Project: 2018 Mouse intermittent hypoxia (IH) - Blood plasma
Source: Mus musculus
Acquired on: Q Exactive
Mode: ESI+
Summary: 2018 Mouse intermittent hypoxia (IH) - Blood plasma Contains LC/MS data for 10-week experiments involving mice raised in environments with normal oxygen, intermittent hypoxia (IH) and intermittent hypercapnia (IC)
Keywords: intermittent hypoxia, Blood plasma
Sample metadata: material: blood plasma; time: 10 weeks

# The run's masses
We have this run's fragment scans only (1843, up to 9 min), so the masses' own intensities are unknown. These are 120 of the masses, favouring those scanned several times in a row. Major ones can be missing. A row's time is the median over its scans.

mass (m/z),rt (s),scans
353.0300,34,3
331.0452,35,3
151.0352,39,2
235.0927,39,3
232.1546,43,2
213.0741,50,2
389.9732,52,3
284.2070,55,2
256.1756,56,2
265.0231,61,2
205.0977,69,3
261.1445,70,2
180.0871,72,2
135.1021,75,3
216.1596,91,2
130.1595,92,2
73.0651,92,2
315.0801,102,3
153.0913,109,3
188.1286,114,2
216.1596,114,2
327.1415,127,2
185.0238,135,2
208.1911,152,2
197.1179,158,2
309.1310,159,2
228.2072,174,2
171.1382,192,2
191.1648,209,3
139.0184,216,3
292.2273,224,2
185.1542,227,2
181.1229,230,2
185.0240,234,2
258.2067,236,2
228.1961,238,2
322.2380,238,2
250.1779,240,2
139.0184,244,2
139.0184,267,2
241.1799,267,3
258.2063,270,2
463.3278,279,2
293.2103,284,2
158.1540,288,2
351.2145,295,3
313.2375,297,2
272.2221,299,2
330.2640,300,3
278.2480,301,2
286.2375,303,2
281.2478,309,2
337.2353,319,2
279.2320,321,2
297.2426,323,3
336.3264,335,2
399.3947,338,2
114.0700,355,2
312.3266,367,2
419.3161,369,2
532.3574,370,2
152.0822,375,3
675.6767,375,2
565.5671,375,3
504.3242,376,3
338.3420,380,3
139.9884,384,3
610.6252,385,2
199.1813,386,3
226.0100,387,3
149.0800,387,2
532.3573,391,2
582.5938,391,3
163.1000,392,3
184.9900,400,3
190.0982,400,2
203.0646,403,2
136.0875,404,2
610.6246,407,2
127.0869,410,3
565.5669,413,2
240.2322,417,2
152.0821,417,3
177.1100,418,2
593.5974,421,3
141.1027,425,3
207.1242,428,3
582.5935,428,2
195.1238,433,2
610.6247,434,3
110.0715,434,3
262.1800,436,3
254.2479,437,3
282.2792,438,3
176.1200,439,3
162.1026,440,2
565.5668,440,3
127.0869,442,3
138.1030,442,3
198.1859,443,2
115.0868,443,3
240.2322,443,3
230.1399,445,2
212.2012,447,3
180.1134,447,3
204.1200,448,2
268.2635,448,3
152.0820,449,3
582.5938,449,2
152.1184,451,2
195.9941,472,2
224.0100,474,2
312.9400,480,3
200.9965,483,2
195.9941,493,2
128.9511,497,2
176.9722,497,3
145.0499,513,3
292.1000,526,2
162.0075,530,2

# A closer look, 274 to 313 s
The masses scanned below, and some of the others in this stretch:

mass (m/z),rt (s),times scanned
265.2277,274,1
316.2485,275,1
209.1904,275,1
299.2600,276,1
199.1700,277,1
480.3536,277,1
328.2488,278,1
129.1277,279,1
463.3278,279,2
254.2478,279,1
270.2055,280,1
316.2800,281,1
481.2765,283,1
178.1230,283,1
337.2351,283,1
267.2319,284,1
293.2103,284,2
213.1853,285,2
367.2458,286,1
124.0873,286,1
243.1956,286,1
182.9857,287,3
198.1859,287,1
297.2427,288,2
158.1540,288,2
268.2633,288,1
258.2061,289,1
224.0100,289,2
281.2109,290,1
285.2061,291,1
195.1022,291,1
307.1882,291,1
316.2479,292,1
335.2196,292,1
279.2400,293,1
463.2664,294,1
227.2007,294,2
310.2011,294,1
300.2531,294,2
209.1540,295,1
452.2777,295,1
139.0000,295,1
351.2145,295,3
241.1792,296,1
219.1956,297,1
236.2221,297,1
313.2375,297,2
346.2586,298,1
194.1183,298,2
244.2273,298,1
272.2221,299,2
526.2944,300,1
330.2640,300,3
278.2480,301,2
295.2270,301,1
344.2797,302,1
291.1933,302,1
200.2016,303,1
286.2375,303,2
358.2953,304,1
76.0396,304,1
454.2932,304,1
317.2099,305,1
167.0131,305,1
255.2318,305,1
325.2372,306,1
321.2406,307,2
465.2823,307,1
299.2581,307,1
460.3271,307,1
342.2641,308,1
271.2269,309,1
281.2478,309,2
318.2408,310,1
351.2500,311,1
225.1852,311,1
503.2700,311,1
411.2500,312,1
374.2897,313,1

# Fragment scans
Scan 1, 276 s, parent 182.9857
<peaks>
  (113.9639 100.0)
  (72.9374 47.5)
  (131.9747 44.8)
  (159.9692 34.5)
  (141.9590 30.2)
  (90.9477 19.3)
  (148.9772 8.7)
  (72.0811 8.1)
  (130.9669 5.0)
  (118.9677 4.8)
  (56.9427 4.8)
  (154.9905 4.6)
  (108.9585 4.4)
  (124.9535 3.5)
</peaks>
Reads as inorganic or metal-containing ion. Confidence 0.80.

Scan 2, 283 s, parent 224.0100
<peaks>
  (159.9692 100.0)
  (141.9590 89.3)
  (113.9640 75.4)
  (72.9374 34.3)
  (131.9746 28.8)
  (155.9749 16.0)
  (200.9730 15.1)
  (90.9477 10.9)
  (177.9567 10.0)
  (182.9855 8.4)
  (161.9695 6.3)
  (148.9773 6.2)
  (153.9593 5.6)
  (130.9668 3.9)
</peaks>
Reads as inorganic or metal-containing ion. Confidence 0.80.

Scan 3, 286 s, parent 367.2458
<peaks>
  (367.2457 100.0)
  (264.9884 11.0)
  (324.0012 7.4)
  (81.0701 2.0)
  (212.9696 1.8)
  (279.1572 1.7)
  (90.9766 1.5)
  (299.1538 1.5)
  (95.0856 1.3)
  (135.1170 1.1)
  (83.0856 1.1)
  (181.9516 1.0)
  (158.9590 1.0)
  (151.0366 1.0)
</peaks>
Tentative composition C19H36NaO5+. A better scan would help confirm this.

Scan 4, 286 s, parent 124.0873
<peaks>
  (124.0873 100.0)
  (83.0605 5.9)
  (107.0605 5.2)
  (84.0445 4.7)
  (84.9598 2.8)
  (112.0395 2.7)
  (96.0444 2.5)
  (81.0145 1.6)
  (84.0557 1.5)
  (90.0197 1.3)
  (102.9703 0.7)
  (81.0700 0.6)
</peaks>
Ion formula C6H10N3+; adduct and structure open.

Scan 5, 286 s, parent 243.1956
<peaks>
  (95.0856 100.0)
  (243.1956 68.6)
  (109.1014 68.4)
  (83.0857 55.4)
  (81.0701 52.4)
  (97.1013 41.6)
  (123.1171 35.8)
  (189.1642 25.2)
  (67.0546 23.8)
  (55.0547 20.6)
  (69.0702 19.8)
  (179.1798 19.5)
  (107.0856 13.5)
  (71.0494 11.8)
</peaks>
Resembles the [M+H]+ spectrum of FA 18:2;O (m/z 297.2424); the precursor differs by -C4H6. Likely C14H26O3, observed as [M+H]+. Treat the relationship as a lead only.
Fragment ions:
  55.0547 C4H7+
  67.0546 C5H7+
  69.0702 C5H9+
  71.0494 C4H7O+
  81.0701 C6H9+
  83.0857 C6H11+
  95.0856 C7H11+
  97.1013 C7H13+
  107.0856 C8H11+
  109.1014 C8H13+
  123.1171 C9H15+
  189.1642 C14H21+ (3 H2O lost)
  243.1956 C14H27O3+ (precursor)

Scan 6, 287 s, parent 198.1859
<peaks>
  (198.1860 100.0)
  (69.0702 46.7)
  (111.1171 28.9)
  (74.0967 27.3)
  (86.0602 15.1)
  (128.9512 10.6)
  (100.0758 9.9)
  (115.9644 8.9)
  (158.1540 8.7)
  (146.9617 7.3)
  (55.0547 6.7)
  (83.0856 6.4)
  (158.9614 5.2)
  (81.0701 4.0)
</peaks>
Likely formula C12H23NO ([M+H]+, ion C12H24NO+). Confidence 0.82.
Fragment ions:
  55.0547 C4H7+
  69.0702 C5H9+
  74.0967 C4H12N+
  81.0701 C6H9+
  83.0856 C6H11+
  86.0602 C4H8NO+
  100.0758 C5H10NO+ (C7H14 lost)
  111.1171 C8H15+ (C4H9NO lost)
  158.1540 C9H20NO+ (C3H4 lost)
  198.1860 C12H24NO+ (precursor)

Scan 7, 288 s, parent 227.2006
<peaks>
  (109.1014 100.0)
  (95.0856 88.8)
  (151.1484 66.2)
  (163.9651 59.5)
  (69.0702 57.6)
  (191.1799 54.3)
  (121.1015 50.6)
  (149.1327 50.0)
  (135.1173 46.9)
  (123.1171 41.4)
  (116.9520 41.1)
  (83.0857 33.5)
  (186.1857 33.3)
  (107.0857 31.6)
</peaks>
Likely formula C14H26O2 ([M+H]+, ion C14H27O2+). Confidence 0.92.
Fragment ions:
  69.0702 C5H9+
  83.0857 C6H11+
  95.0856 C7H11+
  107.0857 C8H11+
  109.1014 C8H13+
  121.1015 C9H13+
  123.1171 C9H15+
  149.1327 C11H17+
  151.1484 C11H19+ (C3H8O2 lost)
  191.1799 C14H23+ (2 H2O lost)

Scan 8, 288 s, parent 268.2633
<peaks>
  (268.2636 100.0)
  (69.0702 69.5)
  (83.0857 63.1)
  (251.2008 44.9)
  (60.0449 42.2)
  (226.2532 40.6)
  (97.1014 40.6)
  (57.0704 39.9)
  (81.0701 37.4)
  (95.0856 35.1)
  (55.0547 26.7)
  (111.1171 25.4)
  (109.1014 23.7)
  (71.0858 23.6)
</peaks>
Ion formula C17H34NO+; adduct and structure open. Confidence 1.00.
Fragment ions:
  55.0547 C4H7+
  57.0704 C4H9+
  60.0449 C2H6NO+
  69.0702 C5H9+
  71.0858 C5H11+
  81.0701 C6H9+
  83.0857 C6H11+
  95.0856 C7H11+
  97.1014 C7H13+
  109.1014 C8H13+
  111.1171 C8H15+
  226.2532 C15H32N+ (C2H2O lost)
  268.2636 C17H34NO+ (precursor)
Ranked candidates for C17H33NO [M+H]+:
  N-[(E)-pentadec-2-enyl]acetamide, CCCCCCCCCCCCC=CCNC(C)=O (10%)
  not listed (90%)

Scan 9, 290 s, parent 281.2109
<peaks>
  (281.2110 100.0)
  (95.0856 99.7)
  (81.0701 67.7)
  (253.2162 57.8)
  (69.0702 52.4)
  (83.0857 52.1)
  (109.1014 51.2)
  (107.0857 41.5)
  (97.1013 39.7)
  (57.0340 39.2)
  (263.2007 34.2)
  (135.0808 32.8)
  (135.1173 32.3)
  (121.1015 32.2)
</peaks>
Ion formula C17H29O3+; adduct and structure open. Confidence 1.00.
Fragment ions:
  57.0340 C3H5O+
  69.0702 C5H9+
  81.0701 C6H9+
  83.0857 C6H11+
  95.0856 C7H11+
  97.1013 C7H13+
  107.0857 C8H11+
  109.1014 C8H13+
  121.1015 C9H13+
  135.0808 C9H11O+
  135.1173 C10H15+
  253.2162 C16H29O2+ (CO lost)
  263.2007 C17H27O2+ (H2O lost)
  281.2110 C17H29O3+ (precursor)

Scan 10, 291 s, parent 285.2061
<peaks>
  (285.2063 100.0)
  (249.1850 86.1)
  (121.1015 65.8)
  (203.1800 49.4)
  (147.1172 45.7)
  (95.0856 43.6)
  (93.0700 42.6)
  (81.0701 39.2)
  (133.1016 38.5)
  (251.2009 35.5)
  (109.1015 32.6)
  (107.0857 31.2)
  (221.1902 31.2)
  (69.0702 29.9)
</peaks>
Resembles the [M+H]+ spectrum of Neodihydroprotolichesterinic acid (CC1C(=O)OC(CCCCCCCCCC(C)(C)C)C1C(=O)O, m/z 327.2530); the precursor differs by -C3H6. Ion C16H29O4+, neutral C16H28O4. The formula is firmer than the structure.
Fragment ions:
  69.0702 C5H9+
  81.0701 C6H9+
  93.0700 C7H9+
  95.0856 C7H11+
  107.0857 C8H11+
  109.1015 C8H13+
  121.1015 C9H13+
  133.1016 C10H13+
  147.1172 C11H15+
  203.1800 C15H23+
  221.1902 C15H25O+ (CH2O2 + H2O lost)
  249.1850 C16H25O2+ (2 H2O lost)
  285.2063 C16H29O4+ (precursor)

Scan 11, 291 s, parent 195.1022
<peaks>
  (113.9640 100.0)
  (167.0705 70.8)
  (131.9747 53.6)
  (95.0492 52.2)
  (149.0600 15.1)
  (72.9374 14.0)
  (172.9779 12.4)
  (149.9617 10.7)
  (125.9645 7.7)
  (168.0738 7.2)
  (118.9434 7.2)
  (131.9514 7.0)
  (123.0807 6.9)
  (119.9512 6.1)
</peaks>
Likely formula C11H14O3 ([M+H]+, ion C11H15O3+). Much of the strong signal is not assigned to this ion.

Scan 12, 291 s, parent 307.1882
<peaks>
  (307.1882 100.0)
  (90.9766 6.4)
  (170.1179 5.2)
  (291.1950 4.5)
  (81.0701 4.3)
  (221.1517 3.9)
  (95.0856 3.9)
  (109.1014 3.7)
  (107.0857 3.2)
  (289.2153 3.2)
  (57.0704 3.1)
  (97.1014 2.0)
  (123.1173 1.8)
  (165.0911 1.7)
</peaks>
Appears at about the same time as scan 10, and the two masses fit one molecule, C16H28O4, as [M+H]+ there and [M+Na]+ here. So this ion is probably C16H28NaO4+.
Fragment ions:
  57.0704 C4H9+
  81.0701 C6H9+
  95.0856 C7H11+
  97.1014 C7H13+
  107.0857 C8H11+
  109.1014 C8H13+
  123.1173 C9H15+
  165.0911 C10H13O2+
  221.1517 C12H22NaO2+ (C4H6O2 lost)
  307.1882 C16H28NaO4+ (precursor)

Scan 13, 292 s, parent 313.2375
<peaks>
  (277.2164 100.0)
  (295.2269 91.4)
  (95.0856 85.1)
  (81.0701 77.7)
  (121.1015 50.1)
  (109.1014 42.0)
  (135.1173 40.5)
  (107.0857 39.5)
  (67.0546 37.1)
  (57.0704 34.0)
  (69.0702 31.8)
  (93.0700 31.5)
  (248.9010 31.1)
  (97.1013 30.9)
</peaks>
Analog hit: FA 18:2;O | [M+H]+ | delta +15.9949 | +O. Ion C18H33O4+, neutral C18H32O4. The formula is firmer than the structure.
Fragment ions:
  57.0704 C4H9+
  67.0546 C5H7+
  69.0702 C5H9+
  81.0701 C6H9+
  93.0700 C7H9+
  95.0856 C7H11+
  97.1013 C7H13+
  107.0857 C8H11+
  109.1014 C8H13+
  121.1015 C9H13+
  135.1173 C10H15+
  277.2164 C18H29O2+ (2 H2O lost)
  295.2269 C18H31O3+ (H2O lost)

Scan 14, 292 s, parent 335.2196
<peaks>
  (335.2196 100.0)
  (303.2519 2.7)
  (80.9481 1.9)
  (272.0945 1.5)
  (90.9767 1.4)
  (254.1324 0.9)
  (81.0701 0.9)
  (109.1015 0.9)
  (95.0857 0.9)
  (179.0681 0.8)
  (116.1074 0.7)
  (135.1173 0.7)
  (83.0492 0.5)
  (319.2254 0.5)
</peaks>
Comes out with scan 13, and the two masses fit one molecule, C18H32O4, as [M+H]+ there and [M+Na]+ here. The ion is then C18H32NaO4+.

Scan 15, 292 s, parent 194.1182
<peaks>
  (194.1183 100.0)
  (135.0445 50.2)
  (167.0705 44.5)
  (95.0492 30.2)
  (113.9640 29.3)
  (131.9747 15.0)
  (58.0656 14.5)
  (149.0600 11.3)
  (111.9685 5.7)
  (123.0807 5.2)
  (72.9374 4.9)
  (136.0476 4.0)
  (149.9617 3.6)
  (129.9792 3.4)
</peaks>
Likely formula C11H15NO2 ([M+H]+, ion C11H16NO2+). Confidence 0.72.
Fragment ions:
  58.0656 C3H8N+
  95.0492 C6H7O+ (C5H9NO lost)
  123.0807 C8H11O+ (C3H5NO lost)
  135.0445 C8H7O2+ (C3H9N lost)
  149.0600 C9H9O2+ (C2H7N lost)
  194.1183 C11H16NO2+ (precursor)

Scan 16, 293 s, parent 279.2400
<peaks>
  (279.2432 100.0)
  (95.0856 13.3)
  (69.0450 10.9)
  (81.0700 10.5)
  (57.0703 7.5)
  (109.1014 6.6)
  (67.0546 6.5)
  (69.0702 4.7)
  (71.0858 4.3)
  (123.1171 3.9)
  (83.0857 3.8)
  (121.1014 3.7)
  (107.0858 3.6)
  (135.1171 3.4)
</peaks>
Small ions: 83.0857 C6H11+, 71.0858 C5H11+, 69.0702 C5H9+, 69.0450 C3H5N2+, 67.0546 C5H7+, 57.0703 C4H9+.

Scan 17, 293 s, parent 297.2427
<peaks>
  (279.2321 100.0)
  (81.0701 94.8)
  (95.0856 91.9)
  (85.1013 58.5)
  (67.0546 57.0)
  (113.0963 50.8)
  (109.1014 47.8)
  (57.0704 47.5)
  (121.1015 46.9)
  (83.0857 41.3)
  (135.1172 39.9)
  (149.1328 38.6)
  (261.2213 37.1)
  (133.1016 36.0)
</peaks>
Ion formula C18H33O3+; adduct and structure open. Confidence 1.00.
Fragment ions:
  57.0704 C4H9+
  67.0546 C5H7+
  81.0701 C6H9+
  83.0857 C6H11+
  85.1013 C6H13+
  95.0856 C7H11+
  109.1014 C8H13+
  113.0963 C7H13O+
  121.1015 C9H13+
  133.1016 C10H13+
  135.1172 C10H15+
  149.1328 C11H17+
  261.2213 C18H29O+ (2 H2O lost)
  279.2321 C18H31O2+ (H2O lost)

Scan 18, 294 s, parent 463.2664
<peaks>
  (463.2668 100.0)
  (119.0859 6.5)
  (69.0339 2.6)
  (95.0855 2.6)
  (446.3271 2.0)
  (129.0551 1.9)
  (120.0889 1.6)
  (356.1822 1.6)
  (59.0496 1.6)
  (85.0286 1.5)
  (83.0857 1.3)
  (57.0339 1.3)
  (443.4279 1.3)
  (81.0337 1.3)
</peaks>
Small ions: 129.0551 C6H9O3+, 119.0859 C9H11+, 95.0855 C7H11+, 85.0286 C4H5O2+, 83.0857 C6H11+, 81.0337 C5H5O+, 69.0339 C4H5O+, 59.0496 C3H7O+, 57.0339 C3H5O+. Candidate ion formulas, none certain: C24H40NaO7+, score 0.10.

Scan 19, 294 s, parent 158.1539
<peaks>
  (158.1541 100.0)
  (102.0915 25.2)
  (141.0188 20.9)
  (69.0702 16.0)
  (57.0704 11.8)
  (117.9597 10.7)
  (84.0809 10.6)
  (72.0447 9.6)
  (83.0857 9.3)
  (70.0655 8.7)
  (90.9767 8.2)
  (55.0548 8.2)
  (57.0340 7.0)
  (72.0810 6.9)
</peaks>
Likely formula C9H19NO ([M+H]+, ion C9H20NO+). Confidence 0.71.
Fragment ions:
  55.0548 C4H7+
  57.0340 C3H5O+
  57.0704 C4H9+
  69.0702 C5H9+ (C4H11NO lost)
  70.0655 C4H8N+ (C5H12O lost)
  72.0447 C3H6NO+ (C6H14 lost)
  72.0810 C4H10N+ (C5H10O lost)
  83.0857 C6H11+ (C3H9NO lost)
  84.0809 C5H10N+ (C4H10O lost)
  102.0915 C5H12NO+ (C4H8 lost)
  158.1541 C9H20NO+ (precursor)
Ranked candidates for C9H19NO [M+H]+:
  1-Hydroxy-2,2,6,6-tetramethylpiperidine, CC1(C)CCCC(C)(C)N1O (25%)
  not listed (75%)

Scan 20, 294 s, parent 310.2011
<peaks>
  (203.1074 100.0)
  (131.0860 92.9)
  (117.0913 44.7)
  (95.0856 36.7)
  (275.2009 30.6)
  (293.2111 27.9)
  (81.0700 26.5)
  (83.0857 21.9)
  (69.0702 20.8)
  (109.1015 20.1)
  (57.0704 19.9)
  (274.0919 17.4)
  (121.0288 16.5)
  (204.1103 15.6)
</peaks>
Likely formula C17H24O4 ([M+NH4]+, ion C17H28NO4+). Confidence 1.00.
Fragment ions:
  57.0704 C4H9+
  69.0702 C5H9+
  81.0700 C6H9+
  83.0857 C6H11+
  95.0856 C7H11+
  109.1015 C8H13+
  117.0913 C6H13O2+
  121.0288 C7H5O2+
  131.0860 C10H11+

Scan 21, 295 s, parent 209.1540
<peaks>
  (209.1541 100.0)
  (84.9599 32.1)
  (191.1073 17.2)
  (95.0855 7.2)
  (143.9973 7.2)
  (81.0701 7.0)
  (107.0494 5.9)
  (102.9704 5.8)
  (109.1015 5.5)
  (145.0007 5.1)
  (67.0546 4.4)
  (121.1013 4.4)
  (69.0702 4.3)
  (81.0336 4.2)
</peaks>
Tentative composition C13H21O2+.

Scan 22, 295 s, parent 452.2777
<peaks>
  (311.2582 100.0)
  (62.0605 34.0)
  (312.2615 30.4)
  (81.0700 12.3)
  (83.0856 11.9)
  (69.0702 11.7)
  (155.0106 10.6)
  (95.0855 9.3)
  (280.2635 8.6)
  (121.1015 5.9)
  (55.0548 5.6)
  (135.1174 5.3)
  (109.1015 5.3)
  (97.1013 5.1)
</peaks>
LPE 16:1, C21H42NO7P, [M+H]+; lysophosphatidylethanolamine by its class-specific fragments.
Fragment ions:
  55.0548 C4H7+
  62.0605 C2H8NO+
  69.0702 C5H9+
  81.0700 C6H9+
  83.0856 C6H11+
  95.0855 C7H11+
  97.1013 C7H13+
  109.1015 C8H13+
  121.1015 C9H13+
  135.1174 C10H15+
  155.0106 C3H8O5P+
  280.2635 C18H34NO+
  311.2582 C19H35O3+

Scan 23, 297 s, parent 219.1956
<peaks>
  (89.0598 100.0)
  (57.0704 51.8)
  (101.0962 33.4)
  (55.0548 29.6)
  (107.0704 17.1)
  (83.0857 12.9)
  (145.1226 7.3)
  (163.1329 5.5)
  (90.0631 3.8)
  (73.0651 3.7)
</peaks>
Ion formula C12H27O3+; adduct and structure open. Confidence 1.00. Class: Organooxygen compounds.
Fragment ions:
  55.0548 C4H7+
  57.0704 C4H9+
  83.0857 C6H11+
  101.0962 C6H13O+
  107.0704 C4H11O3+
  145.1226 C8H17O2+ (C4H10O lost)
  163.1329 C8H19O3+ (C4H8 lost)

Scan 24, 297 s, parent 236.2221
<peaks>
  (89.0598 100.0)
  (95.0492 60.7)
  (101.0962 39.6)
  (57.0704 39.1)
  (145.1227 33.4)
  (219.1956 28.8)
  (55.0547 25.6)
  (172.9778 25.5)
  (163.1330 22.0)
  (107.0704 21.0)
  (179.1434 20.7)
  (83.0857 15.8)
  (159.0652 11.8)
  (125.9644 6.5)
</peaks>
Likely 1-[2-(2-butoxyethoxy)ethoxy]butane, CCCCOCCOCCOCCCC (C12H26O3, [M+NH4]+). Confidence 0.75. Class: Organooxygen compounds.
Fragment ions:
  55.0547 C4H7+
  57.0704 C4H9+ (*CCCC)
  83.0857 C6H11+
  101.0962 C6H13O+ (*CCOCCCC)
  107.0704 C4H11O3+
  163.1330 C8H19O3+ (*OCCOCCOCCCC)
  219.1956 C12H27O3+ (NH3 lost)
Ranked candidates for C12H26O3 [M+NH4]+:
  1-[2-(2-butoxyethoxy)ethoxy]butane, CCCCOCCOCCOCCCC (75%)
  not listed (25%)

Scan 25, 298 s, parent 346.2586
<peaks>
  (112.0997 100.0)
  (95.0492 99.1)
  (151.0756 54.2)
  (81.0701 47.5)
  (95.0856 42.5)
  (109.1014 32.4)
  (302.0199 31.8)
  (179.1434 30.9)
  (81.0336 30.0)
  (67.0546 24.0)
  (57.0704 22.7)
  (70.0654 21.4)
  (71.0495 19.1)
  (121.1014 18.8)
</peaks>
Tentative composition C18H36NO5+. Confidence 0.78.
Fragment ions:
  57.0704 C4H9+
  67.0546 C5H7+
  71.0495 C4H7O+
  81.0336 C5H5O+
  81.0701 C6H9+
  95.0492 C6H7O+
  95.0856 C7H11+
  109.1014 C8H13+
  121.1014 C9H13+
  151.0756 C9H11O2+
  179.1434 C12H19O+

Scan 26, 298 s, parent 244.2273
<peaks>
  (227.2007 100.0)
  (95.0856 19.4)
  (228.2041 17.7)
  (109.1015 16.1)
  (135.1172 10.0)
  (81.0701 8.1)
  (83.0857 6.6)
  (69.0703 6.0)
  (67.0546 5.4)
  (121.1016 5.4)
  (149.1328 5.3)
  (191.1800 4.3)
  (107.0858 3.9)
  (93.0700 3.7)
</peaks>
Elutes with scan 7, and the two masses fit one molecule, C14H26O2, as [M+H]+ there and [M+NH4]+ here. The ion is then C14H30NO2+.
Fragment ions:
  67.0546 C5H7+
  69.0703 C5H9+
  81.0701 C6H9+
  83.0857 C6H11+
  95.0856 C7H11+
  109.1015 C8H13+
  121.1016 C9H13+
  149.1328 C11H17+
  191.1800 C14H23+ (2 H2O + NH3 lost)
  227.2007 C14H27O2+ (NH3 lost)

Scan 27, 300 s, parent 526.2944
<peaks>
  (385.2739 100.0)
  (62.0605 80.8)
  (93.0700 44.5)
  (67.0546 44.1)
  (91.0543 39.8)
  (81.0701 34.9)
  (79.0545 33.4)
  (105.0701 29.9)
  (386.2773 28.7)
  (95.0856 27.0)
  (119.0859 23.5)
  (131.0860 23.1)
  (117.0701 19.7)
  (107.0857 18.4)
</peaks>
LPE 22:6, C27H44NO7P, [M+H]+; lysophosphatidylethanolamine by its class-specific fragments.
Fragment ions:
  62.0605 C2H8NO+
  67.0546 C5H7+
  79.0545 C6H7+
  81.0701 C6H9+
  91.0543 C7H7+
  93.0700 C7H9+
  95.0856 C7H11+
  105.0701 C8H9+
  107.0857 C8H11+
  117.0701 C9H9+
  119.0859 C9H11+
  131.0860 C10H11+
  385.2739 C25H37O3+

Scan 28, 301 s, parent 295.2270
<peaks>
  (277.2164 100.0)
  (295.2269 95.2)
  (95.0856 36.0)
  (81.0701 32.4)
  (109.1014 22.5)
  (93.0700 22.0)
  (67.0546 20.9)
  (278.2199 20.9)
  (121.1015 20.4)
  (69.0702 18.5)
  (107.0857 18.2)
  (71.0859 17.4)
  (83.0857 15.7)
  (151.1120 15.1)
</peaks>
Elutes with scan 13, and the two masses fit one molecule, C18H32O4, as [M+H]+ there and [M+H-H2O]+ here. That would make the ion C18H31O3+.
Fragment ions:
  67.0546 C5H7+
  69.0702 C5H9+
  71.0859 C5H11+
  81.0701 C6H9+
  83.0857 C6H11+
  93.0700 C7H9+
  95.0856 C7H11+
  107.0857 C8H11+
  109.1014 C8H13+
  121.1015 C9H13+
  151.1120 C10H15O+
  277.2164 C18H29O2+ (H2O lost)
  295.2269 C18H31O3+ (precursor)

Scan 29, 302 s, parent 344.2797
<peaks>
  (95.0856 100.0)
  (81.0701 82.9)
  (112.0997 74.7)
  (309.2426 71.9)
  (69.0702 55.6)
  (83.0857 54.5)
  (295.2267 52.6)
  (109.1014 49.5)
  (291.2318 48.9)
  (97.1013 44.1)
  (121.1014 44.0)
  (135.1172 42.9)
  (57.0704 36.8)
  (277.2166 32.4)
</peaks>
Likely formula C19H34O4 ([M+NH4]+, ion C19H38NO4+). Confidence 0.98.
Fragment ions:
  57.0704 C4H9+
  69.0702 C5H9+
  81.0701 C6H9+
  83.0857 C6H11+
  95.0856 C7H11+
  97.1013 C7H13+
  109.1014 C8H13+
  121.1014 C9H13+
  135.1172 C10H15+
  277.2166 C18H29O2+
  291.2318 C19H31O2+ (2 H2O + NH3 lost)
  295.2267 C18H31O3+
  309.2426 C19H33O3+ (H2O + NH3 lost)

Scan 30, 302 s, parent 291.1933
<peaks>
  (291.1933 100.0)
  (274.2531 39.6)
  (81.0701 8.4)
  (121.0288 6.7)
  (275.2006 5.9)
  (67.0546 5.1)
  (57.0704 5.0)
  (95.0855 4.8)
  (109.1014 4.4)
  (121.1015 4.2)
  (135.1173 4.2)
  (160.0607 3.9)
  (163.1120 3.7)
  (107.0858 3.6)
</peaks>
Small ions: 160.0607 C6H10NO4+, 135.1173 C10H15+, 121.1015 C9H13+, 109.1014 C8H13+, 107.0858 C8H11+, 95.0855 C7H11+, 81.0701 C6H9+, 67.0546 C5H7+, 57.0704 C4H9+.

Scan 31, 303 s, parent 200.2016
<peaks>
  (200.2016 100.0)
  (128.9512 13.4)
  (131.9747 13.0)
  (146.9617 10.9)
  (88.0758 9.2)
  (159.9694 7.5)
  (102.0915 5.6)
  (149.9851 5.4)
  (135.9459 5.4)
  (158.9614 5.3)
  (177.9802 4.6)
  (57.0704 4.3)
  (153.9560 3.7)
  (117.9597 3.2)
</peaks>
Small ions: 102.0915 C5H12NO+, 88.0758 C4H10NO+, 57.0704 C4H9+.

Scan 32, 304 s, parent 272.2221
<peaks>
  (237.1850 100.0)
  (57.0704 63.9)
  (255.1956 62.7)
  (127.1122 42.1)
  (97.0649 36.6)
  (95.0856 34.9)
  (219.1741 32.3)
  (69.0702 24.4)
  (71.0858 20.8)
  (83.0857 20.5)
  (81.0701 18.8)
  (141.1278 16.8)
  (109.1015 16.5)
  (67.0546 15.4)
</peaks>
Ion formula C15H30NO3+; adduct and structure open. Confidence 1.00.
Fragment ions:
  57.0704 C4H9+
  67.0546 C5H7+
  69.0702 C5H9+
  71.0858 C5H11+
  81.0701 C6H9+
  83.0857 C6H11+
  95.0856 C7H11+
  97.0649 C6H9O+
  109.1015 C8H13+
  127.1122 C8H15O+
  141.1278 C9H17O+
  219.1741 C15H23O+ (2 H2O + NH3 lost)
  237.1850 C15H25O2+ (H2O + NH3 lost)
  255.1956 C15H27O3+ (NH3 lost)

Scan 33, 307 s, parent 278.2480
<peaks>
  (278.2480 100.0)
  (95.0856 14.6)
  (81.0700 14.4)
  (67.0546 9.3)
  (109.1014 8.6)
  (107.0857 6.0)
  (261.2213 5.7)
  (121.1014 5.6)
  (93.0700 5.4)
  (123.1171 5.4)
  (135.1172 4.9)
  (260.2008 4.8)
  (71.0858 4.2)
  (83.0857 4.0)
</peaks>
Ion formula C18H32NO+; adduct and structure open. Confidence 0.98.
Fragment ions:
  67.0546 C5H7+
  71.0858 C5H11+
  81.0700 C6H9+
  83.0857 C6H11+
  93.0700 C7H9+
  95.0856 C7H11+
  107.0857 C8H11+
  109.1014 C8H13+
  121.1014 C9H13+
  123.1171 C9H15+
  135.1172 C10H15+
  261.2213 C18H29O+ (NH3 lost)
  278.2480 C18H32NO+ (precursor)

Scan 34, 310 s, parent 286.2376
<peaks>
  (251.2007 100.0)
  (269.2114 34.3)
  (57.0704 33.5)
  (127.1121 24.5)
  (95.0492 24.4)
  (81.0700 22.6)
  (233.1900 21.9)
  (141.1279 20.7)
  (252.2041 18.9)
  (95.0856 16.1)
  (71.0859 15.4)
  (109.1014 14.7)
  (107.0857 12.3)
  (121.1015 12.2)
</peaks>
Ion formula C16H32NO3+; adduct and structure open. Confidence 1.00.
Fragment ions:
  57.0704 C4H9+
  71.0859 C5H11+
  81.0700 C6H9+
  95.0492 C6H7O+
  95.0856 C7H11+
  107.0857 C8H11+
  109.1014 C8H13+
  121.1015 C9H13+
  127.1121 C8H15O+
  141.1279 C9H17O+
  233.1900 C16H25O+ (2 H2O + NH3 lost)
  251.2007 C16H27O2+ (H2O + NH3 lost)
  269.2114 C16H29O3+ (NH3 lost)

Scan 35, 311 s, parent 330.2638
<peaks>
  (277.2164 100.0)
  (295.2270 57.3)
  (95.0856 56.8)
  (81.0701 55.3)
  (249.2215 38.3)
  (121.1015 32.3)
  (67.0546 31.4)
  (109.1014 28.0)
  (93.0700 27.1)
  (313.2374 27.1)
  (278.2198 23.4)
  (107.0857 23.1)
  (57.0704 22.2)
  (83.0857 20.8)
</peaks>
This mass peaks at the same time as that of scan 13, and the two masses fit one molecule, C18H32O4, as [M+H]+ there and [M+NH4]+ here. That would make the ion C18H36NO4+.
Fragment ions:
  57.0704 C4H9+
  67.0546 C5H7+
  81.0701 C6H9+
  83.0857 C6H11+
  93.0700 C7H9+
  95.0856 C7H11+
  107.0857 C8H11+
  109.1014 C8H13+
  121.1015 C9H13+
  249.2215 C17H29O+
  277.2164 C18H29O2+ (2 H2O + NH3 lost)
  295.2270 C18H31O3+ (H2O + NH3 lost)
  313.2374 C18H33O4+ (NH3 lost)

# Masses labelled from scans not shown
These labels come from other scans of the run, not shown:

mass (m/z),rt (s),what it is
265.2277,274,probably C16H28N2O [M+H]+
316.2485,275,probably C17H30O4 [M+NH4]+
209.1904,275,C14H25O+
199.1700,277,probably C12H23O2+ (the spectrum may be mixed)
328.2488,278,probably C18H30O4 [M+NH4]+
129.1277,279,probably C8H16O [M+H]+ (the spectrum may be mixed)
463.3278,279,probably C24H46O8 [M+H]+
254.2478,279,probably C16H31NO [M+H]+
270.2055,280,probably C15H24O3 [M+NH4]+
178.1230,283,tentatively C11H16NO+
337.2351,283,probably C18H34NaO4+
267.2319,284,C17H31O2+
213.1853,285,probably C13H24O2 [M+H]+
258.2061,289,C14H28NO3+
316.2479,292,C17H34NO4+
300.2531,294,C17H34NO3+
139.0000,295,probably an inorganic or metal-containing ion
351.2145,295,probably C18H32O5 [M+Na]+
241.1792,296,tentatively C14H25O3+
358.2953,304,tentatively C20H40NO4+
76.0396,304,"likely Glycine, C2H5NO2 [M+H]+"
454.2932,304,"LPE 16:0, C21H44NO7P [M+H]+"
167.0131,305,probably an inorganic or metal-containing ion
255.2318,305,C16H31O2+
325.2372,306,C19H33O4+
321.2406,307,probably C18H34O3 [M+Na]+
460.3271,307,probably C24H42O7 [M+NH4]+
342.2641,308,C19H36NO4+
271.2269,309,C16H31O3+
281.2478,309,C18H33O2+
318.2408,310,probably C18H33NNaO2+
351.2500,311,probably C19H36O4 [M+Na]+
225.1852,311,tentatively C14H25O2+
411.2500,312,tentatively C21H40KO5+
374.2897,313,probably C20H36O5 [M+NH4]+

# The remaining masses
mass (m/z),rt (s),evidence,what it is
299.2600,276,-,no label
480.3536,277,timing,probably [M+NH4]+ of the molecule that gives 463.3278 (C24H46O8)
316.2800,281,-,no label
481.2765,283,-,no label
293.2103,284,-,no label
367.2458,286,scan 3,tentatively C19H36NaO5+
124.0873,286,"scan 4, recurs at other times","probably C6H10N3+ (perhaps background, or a peak's tail)"
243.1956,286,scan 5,probably C14H26O3 [M+H]+
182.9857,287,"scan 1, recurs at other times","probably an inorganic or metal-containing ion (perhaps background, or a peak's tail)"
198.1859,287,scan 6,probably C12H23NO [M+H]+
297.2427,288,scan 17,C18H33O3+
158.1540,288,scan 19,probably C9H19NO [M+H]+
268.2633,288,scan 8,C17H34NO+
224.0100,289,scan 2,probably an inorganic or metal-containing ion
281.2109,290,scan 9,C17H29O3+
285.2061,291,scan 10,probably C16H28O4 [M+H]+
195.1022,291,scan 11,probably C11H14O3 [M+H]+ (the spectrum may be mixed)
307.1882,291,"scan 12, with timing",probably [M+Na]+ of the molecule that gives 285.2061 (C16H28O4)
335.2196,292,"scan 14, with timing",probably [M+Na]+ of the molecule that gives 313.2375 (C18H32O4)
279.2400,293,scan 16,no label
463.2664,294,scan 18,no label
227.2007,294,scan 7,probably C14H26O2 [M+H]+
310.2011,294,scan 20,probably C17H24O4 [M+NH4]+
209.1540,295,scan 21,tentatively C13H21O2+
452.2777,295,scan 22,"LPE 16:1, C21H42NO7P [M+H]+"
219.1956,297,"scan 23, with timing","probably [M+H]+ of the molecule that gives 236.2221 (likely 1-[2-(2-butoxyethoxy)ethoxy]butane), usually a lab contaminant"
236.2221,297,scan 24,"likely 1-[2-(2-butoxyethoxy)ethoxy]butane, C12H26O3 [M+NH4]+, usually a lab contaminant"
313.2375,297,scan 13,probably C18H32O4 [M+H]+
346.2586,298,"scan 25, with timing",probably [M+NH4]+ of the molecule that gives 351.2145 (C18H32O5)
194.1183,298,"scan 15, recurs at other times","probably C11H15NO2 [M+H]+ (perhaps background, or a peak's tail)"
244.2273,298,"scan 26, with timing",probably [M+NH4]+ of the molecule that gives 227.2007 (C14H26O2)
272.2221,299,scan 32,C15H30NO3+
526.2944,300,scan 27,"LPE 22:6, C27H44NO7P [M+H]+"
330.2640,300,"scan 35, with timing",probably [M+NH4]+ of the molecule that gives 313.2375 (C18H32O4)
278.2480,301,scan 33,C18H32NO+
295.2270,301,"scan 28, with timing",probably [M+H-H2O]+ of the molecule that gives 313.2375 (C18H32O4)
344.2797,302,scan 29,probably C19H34O4 [M+NH4]+
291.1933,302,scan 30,no label
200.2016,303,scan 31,no label
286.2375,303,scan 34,C16H32NO3+
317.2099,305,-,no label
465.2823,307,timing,probably [M+Na]+ of the molecule that gives 460.3271 (C24H42O7)
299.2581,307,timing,probably [M+H]+ of the molecule that gives 321.2406 (C18H34O3)
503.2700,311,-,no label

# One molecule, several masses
- At 279 s, 2 masses probably come from one molecule, C24H46O8: 463.3278 [M+H]+ and 480.3536 [M+NH4]+.
- At 291 s, 2 masses probably come from one molecule, C16H28O4: 285.2061 [M+H]+ and 307.1882 [M+Na]+.
- At 294 s, 2 masses probably come from one molecule, C14H26O2: 227.2007 [M+H]+ and 244.2273 [M+NH4]+.
- At 295 s, 2 masses probably come from one molecule, C18H32O5: 351.2145 [M+Na]+ and 346.2586 [M+NH4]+.
- At 297 s, 2 masses probably come from one molecule, likely 1-[2-(2-butoxyethoxy)ethoxy]butane (C12H26O3), usually a lab contaminant: 236.2221 [M+NH4]+ and 219.1956 [M+H]+.
- At 297 s, 4 masses probably come from one molecule, C18H32O4: 313.2375 [M+H]+, 335.2196 [M+Na]+, 330.2640 [M+NH4]+ and 295.2270 [M+H-H2O]+.
- At 307 s, 2 masses probably come from one molecule, C18H34O3: 321.2406 [M+Na]+ and 299.2581 [M+H]+.
- At 307 s, 2 masses probably come from one molecule, C24H42O7: 460.3271 [M+NH4]+ and 465.2823 [M+Na]+.